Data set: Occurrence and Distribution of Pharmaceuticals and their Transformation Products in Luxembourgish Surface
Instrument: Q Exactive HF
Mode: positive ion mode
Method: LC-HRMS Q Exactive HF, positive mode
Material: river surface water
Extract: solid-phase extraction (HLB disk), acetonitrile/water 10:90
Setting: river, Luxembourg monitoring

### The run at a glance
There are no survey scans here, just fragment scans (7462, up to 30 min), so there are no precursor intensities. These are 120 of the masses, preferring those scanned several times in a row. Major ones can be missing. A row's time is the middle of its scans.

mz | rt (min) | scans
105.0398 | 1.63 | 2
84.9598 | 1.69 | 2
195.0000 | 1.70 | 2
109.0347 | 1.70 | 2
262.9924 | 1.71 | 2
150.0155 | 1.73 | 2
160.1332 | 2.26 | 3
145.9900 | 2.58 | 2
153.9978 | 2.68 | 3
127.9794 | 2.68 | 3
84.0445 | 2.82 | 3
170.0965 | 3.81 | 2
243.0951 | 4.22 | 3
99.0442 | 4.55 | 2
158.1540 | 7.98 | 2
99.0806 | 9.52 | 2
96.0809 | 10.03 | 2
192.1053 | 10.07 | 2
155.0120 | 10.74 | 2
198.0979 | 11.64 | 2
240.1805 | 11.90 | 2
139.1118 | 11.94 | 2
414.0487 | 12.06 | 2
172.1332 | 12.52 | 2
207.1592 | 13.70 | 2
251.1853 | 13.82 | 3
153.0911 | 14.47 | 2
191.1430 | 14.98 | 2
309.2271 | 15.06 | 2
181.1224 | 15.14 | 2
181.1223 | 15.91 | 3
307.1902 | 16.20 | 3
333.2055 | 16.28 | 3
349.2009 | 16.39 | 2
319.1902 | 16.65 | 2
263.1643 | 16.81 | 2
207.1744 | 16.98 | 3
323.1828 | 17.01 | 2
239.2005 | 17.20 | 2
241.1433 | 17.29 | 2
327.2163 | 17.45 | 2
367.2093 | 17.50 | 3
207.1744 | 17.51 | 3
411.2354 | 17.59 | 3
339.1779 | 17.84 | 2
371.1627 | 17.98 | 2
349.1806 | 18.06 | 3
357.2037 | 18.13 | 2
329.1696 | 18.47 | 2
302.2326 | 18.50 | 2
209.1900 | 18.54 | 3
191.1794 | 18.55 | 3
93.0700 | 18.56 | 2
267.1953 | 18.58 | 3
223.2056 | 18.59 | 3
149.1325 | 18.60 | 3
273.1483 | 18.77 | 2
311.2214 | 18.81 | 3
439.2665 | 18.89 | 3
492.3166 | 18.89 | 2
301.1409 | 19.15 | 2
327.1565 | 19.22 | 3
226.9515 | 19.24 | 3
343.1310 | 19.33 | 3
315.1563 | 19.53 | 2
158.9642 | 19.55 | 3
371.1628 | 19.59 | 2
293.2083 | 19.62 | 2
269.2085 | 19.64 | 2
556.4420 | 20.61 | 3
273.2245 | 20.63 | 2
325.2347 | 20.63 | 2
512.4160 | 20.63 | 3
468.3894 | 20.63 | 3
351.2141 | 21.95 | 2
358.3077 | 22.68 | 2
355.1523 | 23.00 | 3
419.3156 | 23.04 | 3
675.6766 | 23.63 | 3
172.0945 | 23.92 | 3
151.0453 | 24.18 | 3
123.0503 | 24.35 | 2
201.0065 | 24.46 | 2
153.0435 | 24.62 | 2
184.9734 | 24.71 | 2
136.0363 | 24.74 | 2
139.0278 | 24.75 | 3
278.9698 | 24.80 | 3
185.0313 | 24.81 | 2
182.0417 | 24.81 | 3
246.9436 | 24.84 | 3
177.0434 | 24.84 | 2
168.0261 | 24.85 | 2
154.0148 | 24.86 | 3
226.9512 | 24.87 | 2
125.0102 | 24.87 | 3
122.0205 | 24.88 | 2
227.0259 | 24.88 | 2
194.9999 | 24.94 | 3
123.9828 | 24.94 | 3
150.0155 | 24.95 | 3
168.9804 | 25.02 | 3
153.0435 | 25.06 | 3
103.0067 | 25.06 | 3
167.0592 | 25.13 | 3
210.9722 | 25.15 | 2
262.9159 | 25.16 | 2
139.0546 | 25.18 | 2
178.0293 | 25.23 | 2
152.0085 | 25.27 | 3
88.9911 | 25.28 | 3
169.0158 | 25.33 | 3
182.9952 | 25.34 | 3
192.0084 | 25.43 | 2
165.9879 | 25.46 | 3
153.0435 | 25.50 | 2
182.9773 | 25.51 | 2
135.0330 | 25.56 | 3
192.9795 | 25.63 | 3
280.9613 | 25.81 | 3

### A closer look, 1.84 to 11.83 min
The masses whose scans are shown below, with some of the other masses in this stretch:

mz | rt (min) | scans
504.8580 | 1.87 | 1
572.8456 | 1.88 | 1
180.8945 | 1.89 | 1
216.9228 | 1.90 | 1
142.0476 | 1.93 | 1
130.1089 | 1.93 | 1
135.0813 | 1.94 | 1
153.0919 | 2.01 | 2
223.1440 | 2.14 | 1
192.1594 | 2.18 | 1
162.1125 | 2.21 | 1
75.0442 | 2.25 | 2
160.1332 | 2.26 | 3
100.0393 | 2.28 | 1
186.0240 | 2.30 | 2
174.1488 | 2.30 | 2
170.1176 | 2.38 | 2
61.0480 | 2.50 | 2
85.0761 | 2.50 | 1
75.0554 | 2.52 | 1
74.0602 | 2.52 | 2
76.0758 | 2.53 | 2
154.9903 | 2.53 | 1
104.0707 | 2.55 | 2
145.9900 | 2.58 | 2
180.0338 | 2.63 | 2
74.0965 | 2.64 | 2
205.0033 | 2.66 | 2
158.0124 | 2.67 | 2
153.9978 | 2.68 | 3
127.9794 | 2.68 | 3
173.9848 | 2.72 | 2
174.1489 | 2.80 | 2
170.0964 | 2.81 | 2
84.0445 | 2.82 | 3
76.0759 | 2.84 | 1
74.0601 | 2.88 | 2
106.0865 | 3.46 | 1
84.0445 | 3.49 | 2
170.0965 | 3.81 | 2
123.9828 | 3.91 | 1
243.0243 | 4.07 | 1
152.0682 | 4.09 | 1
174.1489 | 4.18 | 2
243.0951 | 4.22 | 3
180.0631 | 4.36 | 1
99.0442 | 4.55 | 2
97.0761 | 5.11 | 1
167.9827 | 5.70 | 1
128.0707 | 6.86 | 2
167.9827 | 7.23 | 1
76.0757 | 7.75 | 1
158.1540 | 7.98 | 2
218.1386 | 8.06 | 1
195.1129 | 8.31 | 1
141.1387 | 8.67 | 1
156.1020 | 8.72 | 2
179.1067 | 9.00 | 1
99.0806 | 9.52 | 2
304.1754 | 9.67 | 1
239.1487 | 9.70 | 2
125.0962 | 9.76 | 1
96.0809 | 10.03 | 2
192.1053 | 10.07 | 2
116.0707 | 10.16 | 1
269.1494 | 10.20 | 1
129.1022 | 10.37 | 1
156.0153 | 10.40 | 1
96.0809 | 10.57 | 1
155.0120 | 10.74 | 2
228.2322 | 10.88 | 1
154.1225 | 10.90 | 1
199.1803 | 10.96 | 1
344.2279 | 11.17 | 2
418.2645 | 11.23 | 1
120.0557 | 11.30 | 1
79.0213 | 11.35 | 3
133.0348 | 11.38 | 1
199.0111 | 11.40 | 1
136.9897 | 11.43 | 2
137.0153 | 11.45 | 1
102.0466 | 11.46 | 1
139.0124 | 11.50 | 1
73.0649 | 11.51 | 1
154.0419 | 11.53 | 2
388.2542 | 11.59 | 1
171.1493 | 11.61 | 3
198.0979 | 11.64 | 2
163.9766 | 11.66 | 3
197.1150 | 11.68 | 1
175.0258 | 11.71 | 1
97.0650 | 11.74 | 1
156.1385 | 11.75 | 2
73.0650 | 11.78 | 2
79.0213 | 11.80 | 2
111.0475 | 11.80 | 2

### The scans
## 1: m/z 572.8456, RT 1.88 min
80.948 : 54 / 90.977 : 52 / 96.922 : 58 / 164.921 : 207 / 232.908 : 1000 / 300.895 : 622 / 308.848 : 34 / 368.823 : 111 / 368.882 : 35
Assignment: Reads as inorganic or metal-containing ion. (p = 0.80)

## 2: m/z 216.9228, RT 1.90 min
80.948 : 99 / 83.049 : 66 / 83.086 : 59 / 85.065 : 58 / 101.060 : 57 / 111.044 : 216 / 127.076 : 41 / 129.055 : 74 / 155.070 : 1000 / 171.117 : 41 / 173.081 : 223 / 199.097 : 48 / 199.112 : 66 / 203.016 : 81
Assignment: Reads as salt cluster ion (C2O2ClF3Na3+). A better scan would help confirm this. (p = 0.95)

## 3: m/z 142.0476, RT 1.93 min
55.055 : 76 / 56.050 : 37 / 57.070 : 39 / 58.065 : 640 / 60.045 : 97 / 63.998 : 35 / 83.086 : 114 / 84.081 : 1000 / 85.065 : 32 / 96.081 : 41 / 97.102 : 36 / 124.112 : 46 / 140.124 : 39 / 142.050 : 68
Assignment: The ion is C4H9NNaO3+. This ion alone may not settle the call.

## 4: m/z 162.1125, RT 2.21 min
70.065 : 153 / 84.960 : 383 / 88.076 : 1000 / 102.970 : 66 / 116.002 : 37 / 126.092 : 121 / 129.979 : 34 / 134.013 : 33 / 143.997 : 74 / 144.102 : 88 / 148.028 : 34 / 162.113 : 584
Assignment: Ion formula probably C7H16NO3+. This ion alone may not settle the call. (p = 0.88).
Peak assignments: 70.065 C4H8N+ (loss of C3H8O3); 88.076 C4H10NO+ (loss of C3H6O2); 126.092 C7H12NO+ (loss of 2 H2O); 144.102 C7H14NO2+ (loss of H2O); 162.113 precursor

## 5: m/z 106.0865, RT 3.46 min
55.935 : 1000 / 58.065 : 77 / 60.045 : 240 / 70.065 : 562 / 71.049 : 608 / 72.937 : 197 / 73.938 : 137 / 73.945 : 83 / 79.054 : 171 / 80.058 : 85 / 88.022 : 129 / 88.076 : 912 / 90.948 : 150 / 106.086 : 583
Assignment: C4H12NO2+; most likely C4H11NO2 as [M+H]+. No structure assigned. (p = 0.97).
Peak assignments: 58.065 C3H8N+ (loss of CH4O2); 60.045 C2H6NO+ (loss of C2H6O); 70.065 C4H8N+ (loss of 2 H2O); 71.049 C4H7O+ (loss of H2O + NH3); 88.076 C4H10NO+ (loss of H2O); 106.086 precursor
Candidates for C4H11NO2 [M+H]+, with the chance of each: 2-aminobutane-1,4-diol, NC(CO)CCO, p=10%; 2-Amino-2-methyl-1,3-propanediol, CC(N)(CO)CO, p=10%; 3-aminobutane-1,2-diol, CC(N)C(O)CO, p=5%; Threoninol, CC(O)C(N)CO, p=4%; 2-aminobutane-1,1-diol, CCC(N)C(O)O, p=4%; none of these, p=67%

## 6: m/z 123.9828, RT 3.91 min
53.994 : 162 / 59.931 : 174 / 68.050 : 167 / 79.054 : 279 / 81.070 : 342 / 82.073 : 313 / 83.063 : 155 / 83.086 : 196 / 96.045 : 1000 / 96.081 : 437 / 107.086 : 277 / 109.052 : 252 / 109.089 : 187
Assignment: No formula scored well. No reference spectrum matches.

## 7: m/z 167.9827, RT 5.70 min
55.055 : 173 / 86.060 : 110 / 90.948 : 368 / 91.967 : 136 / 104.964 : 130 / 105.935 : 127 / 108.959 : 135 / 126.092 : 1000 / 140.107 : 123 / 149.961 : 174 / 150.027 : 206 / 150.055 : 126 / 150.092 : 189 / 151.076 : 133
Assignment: No formula scored well. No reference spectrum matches.

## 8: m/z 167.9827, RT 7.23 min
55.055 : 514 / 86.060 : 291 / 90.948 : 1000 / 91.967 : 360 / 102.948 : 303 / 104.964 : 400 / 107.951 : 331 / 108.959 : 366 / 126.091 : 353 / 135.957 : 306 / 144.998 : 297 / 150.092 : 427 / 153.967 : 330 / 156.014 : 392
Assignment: Neutral losses: CH4O to 135.957. No formula scored well. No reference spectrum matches.

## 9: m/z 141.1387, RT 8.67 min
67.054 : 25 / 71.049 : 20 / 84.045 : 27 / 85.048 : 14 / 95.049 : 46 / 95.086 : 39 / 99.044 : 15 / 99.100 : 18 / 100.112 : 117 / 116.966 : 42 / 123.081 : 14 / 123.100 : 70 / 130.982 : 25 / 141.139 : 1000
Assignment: The ion is C8H17N2+.

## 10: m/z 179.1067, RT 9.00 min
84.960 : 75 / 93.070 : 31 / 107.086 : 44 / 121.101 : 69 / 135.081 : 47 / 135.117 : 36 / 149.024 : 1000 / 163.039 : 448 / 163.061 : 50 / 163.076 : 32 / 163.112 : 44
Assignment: Ion formula probably C11H15O2+. Some main peaks are unassigned, so the spectrum may be mixed.

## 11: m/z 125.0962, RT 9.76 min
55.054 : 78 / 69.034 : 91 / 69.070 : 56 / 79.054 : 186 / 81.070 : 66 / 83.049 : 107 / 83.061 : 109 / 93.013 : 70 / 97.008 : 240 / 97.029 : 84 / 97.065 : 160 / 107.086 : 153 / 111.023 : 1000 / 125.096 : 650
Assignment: The ion is C8H13O+.

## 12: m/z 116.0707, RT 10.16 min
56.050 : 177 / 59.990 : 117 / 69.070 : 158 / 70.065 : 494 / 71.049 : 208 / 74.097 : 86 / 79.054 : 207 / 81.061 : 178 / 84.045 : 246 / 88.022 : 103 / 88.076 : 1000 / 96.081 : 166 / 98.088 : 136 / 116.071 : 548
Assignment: C5H10NO2+; most likely C5H9NO2 as [M+H]+. No structure assigned. (p = 0.81).
Peak assignments: 56.050 C3H6N+ (loss of C2H4O2); 70.065 C4H8N+ (loss of CH2O2); 71.049 C4H7O+ (loss of CH3NO); 84.045 C4H6NO+ (loss of CH4O); 88.076 C4H10NO+ (loss of CO); 116.071 precursor

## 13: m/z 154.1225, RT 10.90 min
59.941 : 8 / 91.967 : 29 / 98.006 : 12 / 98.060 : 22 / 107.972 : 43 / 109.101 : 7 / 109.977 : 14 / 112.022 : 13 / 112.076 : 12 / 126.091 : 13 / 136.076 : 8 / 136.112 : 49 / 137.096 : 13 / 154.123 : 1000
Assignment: The ion is C9H16NO+.

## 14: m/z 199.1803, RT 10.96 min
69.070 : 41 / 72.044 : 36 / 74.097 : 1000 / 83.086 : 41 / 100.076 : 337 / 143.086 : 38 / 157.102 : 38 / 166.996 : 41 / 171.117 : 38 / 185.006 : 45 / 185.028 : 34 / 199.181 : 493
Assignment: [M+H]+ of C11H22N2O; a weak lead is 3-cyclohexyl-1,1-diethylurea, CCN(CC)C(=O)NC1CCCCC1 or something close to it. (p = 0.50).
Peak assignments: 69.070 C5H9+ (loss of C6H14N2O); 74.097 C4H12N+ (loss of C7H11NO); 83.086 C6H11+ (loss of C5H12N2O); 100.076 C5H10NO+ (loss of C6H13N); 199.181 precursor
Candidates for C11H22N2O [M+H]+, with the chance of each: 3-cyclohexyl-1,1-diethylurea, CCN(CC)C(=O)NC1CCCCC1, p=28%; none of these, p=72%

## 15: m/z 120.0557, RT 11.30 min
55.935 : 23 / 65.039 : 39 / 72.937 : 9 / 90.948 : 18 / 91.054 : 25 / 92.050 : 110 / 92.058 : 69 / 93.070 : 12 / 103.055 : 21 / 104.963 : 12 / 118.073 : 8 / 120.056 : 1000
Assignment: The ion is C6H6N3+.

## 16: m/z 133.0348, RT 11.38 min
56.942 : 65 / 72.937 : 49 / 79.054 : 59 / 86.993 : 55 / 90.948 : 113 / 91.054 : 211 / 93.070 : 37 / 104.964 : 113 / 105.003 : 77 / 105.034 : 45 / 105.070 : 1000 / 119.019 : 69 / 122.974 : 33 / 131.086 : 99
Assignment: No formula scored well. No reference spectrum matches.

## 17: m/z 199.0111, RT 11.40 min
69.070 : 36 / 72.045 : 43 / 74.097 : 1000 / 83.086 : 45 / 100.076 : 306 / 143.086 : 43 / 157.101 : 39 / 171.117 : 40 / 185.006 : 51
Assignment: No formula scored well. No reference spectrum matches.

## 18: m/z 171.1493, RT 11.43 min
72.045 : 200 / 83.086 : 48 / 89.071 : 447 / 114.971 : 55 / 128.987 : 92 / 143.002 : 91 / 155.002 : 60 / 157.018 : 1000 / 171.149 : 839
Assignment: Ion formula probably C9H19N2O+.

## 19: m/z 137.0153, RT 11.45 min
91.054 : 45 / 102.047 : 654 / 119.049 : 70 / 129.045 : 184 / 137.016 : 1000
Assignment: Ion formula probably C8H6Cl+. (p = 0.50).
Peak assignments: 102.047 C8H6+•; 137.016 precursor

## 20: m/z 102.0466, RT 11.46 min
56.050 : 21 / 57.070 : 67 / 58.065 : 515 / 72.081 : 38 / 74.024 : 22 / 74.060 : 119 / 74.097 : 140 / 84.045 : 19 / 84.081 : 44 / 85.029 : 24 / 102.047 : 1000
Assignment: No formula scored well. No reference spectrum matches.

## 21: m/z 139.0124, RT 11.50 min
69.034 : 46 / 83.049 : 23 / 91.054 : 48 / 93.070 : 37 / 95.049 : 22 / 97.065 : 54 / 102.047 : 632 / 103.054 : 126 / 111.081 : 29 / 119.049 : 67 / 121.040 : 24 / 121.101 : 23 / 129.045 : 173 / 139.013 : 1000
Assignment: No formula scored well. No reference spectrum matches.

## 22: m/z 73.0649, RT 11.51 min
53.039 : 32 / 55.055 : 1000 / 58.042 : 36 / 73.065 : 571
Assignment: C4H9O+; most likely C4H8O as [M+H]+. No structure assigned. (p = 0.95). Class: Organooxygen compounds.
Peak assignments: 55.055 C4H7+ (loss of H2O); 73.065 precursor
Candidates for C4H8O [M+H]+, with the chance of each: Butanone, CCC(C)=O, p=47%; 2-methylpropanal, CC(C)C=O, p=11%; none of these, p=42%

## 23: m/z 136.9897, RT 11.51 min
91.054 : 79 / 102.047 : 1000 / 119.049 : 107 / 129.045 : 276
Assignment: No formula scored well. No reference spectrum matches.

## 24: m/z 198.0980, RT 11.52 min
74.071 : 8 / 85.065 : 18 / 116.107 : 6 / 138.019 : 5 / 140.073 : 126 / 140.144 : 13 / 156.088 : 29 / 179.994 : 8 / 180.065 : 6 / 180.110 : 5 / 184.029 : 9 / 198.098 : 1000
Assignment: Neutral losses: C2H2O to 156.088. Small ions: 74.071 C2H8N3+. No formula scored well. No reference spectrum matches.

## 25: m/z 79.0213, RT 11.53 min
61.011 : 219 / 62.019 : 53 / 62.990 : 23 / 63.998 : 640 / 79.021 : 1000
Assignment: Dimethyl sulfoxide, C[S+](C)[O-]; C2H6OS, [M+H]+. No standard was run. (p = 0.90).
Peak assignments: 61.011 C2H5S+ (loss of H2O); 79.021 precursor
Candidates for C2H6OS [M+H]+, with the chance of each: Dimethyl sulfoxide, C[S+](C)[O-], p=90%; none of these, p=10%

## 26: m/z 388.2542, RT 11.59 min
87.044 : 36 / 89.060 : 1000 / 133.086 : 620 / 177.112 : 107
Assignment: [M+NH4]+ of C16H34O9; best candidate, uncertain: Octaethylene glycol, OCCOCCOCCOCCOCCOCCOCCOCCO. (p = 0.69). Class: Organooxygen compounds.
Peak assignments: 89.060 C4H9O2+; 133.086 C6H13O3+; 177.112 C8H17O4+
Candidates for C16H34O9 [M+NH4]+, with the chance of each: Octaethylene glycol, OCCOCCOCCOCCOCCOCCOCCOCCO, p=69%; none of these, p=31%

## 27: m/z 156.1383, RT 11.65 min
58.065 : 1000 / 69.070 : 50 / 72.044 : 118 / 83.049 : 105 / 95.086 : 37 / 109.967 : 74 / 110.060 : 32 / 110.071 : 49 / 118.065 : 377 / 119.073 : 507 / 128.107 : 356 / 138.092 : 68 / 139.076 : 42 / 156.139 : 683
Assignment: Ion formula probably C9H18NO+. (p = 0.88).
Peak assignments: 58.065 C3H8N+ (loss of C6H10O); 69.070 C5H9+ (loss of C4H9NO); 72.044 C3H6NO+ (loss of C6H12); 83.049 C5H7O+ (loss of C4H11N); 128.107 C7H14NO+ (loss of C2H4); 156.139 precursor
Candidates, with the chance of each: Triacetonamine, CC1(C)CC(=O)CC(C)(C)N1 as [M+H]+, p=36%; 1-(1,1-dimethylpiperidin-1-ium-4-yl)ethanone, CC(=O)C1CC[N+](C)(C)CC1 as [M]+, p=3%; N-cyclopropyl-3-methylpentanamide, CCC(C)CC(=O)NC1CC1 as [M+H]+, p=3%; 2-[(dimethylamino)methyl]cyclohexan-1-one, CN(C)CC1CCCCC1=O as [M+H]+, p=3%; none of these, p=55%

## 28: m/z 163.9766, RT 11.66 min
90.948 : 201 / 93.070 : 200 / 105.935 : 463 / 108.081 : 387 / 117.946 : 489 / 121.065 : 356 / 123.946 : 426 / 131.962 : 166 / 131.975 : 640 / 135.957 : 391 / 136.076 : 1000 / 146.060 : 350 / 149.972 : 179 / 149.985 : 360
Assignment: Reads as inorganic or metal-containing ion. (p = 0.80)

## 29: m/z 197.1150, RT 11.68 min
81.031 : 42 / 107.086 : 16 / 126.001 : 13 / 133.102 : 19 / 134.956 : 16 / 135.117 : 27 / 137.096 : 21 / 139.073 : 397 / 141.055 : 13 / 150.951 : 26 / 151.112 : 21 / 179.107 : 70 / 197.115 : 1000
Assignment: C9H18NaO3+; most likely C9H18O3 as [M+Na]+. No structure assigned. (p = 0.89).
Peak assignments: 81.031 C3H6NaO+ (loss of C6H12O2); 137.096 C9H13O+; 139.073 C6H12NaO2+ (loss of C3H6O); 197.115 precursor

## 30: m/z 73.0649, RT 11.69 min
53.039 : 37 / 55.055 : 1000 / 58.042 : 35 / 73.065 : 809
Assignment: C4H9O+; most likely C4H8O as [M+H]+. No structure assigned. (p = 0.95). Class: Organooxygen compounds.
Peak assignments: 55.055 C4H7+ (loss of H2O); 73.065 precursor
Candidates for C4H8O [M+H]+, with the chance of each: Butanone, CCC(C)=O, p=47%; 2-methylpropanal, CC(C)C=O, p=11%; none of these, p=42%

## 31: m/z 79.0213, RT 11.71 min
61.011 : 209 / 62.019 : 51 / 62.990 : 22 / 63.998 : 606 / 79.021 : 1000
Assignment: Dimethyl sulfoxide, C[S+](C)[O-]; C2H6OS, [M+H]+. No standard was run. (p = 0.90).
Peak assignments: 61.011 C2H5S+ (loss of H2O); 79.021 precursor
Candidates for C2H6OS [M+H]+, with the chance of each: Dimethyl sulfoxide, C[S+](C)[O-], p=90%; none of these, p=10%

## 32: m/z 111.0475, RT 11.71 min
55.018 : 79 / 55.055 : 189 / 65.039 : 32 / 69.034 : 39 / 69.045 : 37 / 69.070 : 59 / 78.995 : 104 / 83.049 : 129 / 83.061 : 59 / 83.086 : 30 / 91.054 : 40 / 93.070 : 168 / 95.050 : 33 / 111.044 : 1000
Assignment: No formula scored well. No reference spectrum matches.

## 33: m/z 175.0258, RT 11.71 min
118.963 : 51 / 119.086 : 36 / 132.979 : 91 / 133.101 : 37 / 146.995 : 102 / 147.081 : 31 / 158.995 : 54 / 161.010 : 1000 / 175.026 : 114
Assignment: Reads as calcium adduct ion (CaC3H12O4Na+). (p = 0.62)

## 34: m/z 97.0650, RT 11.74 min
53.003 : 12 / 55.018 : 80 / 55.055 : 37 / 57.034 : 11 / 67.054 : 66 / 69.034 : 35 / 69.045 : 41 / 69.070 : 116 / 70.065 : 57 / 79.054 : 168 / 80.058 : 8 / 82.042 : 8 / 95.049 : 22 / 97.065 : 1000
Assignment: Neutral losses: H2O to 79.054, CO to 69.070, CH2O to 67.054, C3H6 to 55.018. Small ions: 95.049 C6H7O+, 79.054 C6H7+, 69.070 C5H9+, 69.045 C3H5N2+, 69.034 C4H5O+, 67.054 C5H7+, 57.034 C3H5O+, 55.055 C4H7+, 55.018 C3H3O+. No formula scored well. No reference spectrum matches.

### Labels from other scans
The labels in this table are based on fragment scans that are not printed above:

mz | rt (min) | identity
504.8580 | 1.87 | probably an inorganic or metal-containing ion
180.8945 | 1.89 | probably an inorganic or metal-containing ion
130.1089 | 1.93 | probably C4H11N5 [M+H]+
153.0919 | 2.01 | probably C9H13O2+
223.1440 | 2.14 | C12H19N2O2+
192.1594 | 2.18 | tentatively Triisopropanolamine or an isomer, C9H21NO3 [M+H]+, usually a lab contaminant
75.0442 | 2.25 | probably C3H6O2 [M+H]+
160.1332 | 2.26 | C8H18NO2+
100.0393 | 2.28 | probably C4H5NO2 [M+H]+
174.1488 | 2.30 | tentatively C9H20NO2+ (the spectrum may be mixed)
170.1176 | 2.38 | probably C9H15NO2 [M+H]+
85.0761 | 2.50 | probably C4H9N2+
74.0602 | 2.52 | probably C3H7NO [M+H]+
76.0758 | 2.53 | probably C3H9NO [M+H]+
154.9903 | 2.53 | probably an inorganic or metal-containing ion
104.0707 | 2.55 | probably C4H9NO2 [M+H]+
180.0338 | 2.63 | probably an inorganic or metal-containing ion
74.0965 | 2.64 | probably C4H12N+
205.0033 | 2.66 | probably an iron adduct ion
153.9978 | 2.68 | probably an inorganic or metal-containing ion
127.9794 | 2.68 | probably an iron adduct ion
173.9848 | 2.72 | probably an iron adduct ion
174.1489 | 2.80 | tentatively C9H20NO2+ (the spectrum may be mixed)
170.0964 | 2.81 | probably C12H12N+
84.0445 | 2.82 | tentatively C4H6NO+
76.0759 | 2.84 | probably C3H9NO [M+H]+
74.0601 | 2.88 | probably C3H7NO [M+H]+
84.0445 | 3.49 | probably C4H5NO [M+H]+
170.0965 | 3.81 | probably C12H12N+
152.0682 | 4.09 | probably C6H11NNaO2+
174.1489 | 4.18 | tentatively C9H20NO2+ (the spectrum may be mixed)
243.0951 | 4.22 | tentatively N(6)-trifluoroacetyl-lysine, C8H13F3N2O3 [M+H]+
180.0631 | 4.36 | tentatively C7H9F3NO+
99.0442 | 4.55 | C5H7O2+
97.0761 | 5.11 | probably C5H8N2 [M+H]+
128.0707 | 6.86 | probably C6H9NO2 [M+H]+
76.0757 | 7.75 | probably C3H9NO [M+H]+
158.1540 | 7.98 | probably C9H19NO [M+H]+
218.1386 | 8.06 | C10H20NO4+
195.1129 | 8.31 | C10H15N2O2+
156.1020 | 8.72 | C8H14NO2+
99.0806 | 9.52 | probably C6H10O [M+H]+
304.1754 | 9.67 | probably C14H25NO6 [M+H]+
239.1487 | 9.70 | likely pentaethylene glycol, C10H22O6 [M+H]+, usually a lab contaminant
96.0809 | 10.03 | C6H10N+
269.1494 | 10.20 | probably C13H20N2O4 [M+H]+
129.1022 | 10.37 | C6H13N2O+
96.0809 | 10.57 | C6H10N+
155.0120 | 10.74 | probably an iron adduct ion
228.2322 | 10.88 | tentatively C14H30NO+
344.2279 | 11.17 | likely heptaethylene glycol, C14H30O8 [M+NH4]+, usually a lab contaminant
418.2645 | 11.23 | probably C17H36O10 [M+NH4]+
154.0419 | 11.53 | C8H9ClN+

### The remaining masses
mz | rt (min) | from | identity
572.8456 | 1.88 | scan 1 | probably an inorganic or metal-containing ion
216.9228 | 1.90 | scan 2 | probably a salt cluster ion
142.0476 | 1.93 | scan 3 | probably C4H9NNaO3+
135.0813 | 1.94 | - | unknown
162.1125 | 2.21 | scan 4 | tentatively C7H16NO3+
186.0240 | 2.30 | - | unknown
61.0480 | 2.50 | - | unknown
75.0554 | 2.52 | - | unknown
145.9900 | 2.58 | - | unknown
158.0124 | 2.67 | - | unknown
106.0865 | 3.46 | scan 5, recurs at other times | probably C4H11NO2 [M+H]+ (perhaps background, or a peak's tail)
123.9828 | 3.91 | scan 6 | unknown
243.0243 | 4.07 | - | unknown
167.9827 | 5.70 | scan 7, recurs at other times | unknown (perhaps background, or a peak's tail)
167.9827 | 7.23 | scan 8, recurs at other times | unknown (perhaps background, or a peak's tail)
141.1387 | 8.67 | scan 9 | probably C8H17N2+
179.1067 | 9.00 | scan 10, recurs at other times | tentatively C11H15O2+ (the spectrum may be mixed) (perhaps background, or a peak's tail)
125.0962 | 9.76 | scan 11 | probably C8H13O+
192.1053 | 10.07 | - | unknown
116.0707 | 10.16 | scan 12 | probably C5H9NO2 [M+H]+
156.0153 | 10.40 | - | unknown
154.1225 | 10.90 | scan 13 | probably C9H16NO+
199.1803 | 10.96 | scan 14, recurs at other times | tentatively 3-cyclohexyl-1,1-diethylurea or an isomer, C11H22N2O [M+H]+ (perhaps background, or a peak's tail)
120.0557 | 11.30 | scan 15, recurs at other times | probably C6H6N3+ (perhaps background, or a peak's tail)
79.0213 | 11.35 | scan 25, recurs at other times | Dimethyl sulfoxide, C2H6OS [M+H]+, usually a lab contaminant (perhaps background, or a peak's tail)
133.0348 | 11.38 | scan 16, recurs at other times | unknown (perhaps background, or a peak's tail)
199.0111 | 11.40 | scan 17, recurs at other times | unknown (perhaps background, or a peak's tail)
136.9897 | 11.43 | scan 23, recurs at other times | unknown (perhaps background, or a peak's tail)
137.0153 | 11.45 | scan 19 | tentatively C8H6Cl+
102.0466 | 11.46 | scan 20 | unknown
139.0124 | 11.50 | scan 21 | unknown
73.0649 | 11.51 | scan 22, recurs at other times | probably C4H8O [M+H]+ (perhaps background, or a peak's tail)
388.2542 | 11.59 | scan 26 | tentatively Octaethylene glycol, C16H34O9 [M+NH4]+, usually a lab contaminant
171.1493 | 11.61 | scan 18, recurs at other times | tentatively C9H19N2O+ (perhaps background, or a peak's tail)
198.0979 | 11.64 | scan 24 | unknown
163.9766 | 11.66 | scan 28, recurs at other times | probably an inorganic or metal-containing ion (perhaps background, or a peak's tail)
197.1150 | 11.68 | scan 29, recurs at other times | probably C9H18O3 [M+Na]+ (perhaps background, or a peak's tail)
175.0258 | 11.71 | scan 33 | probably a calcium adduct ion
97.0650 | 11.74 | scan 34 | unknown
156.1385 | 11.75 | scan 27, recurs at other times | tentatively C9H18NO+ (perhaps background, or a peak's tail)
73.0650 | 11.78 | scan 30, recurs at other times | probably C4H8O [M+H]+ (perhaps background, or a peak's tail)
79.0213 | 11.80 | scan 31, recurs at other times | Dimethyl sulfoxide, C2H6OS [M+H]+, usually a lab contaminant (perhaps background, or a peak's tail)
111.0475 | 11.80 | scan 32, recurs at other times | unknown (perhaps background, or a peak's tail)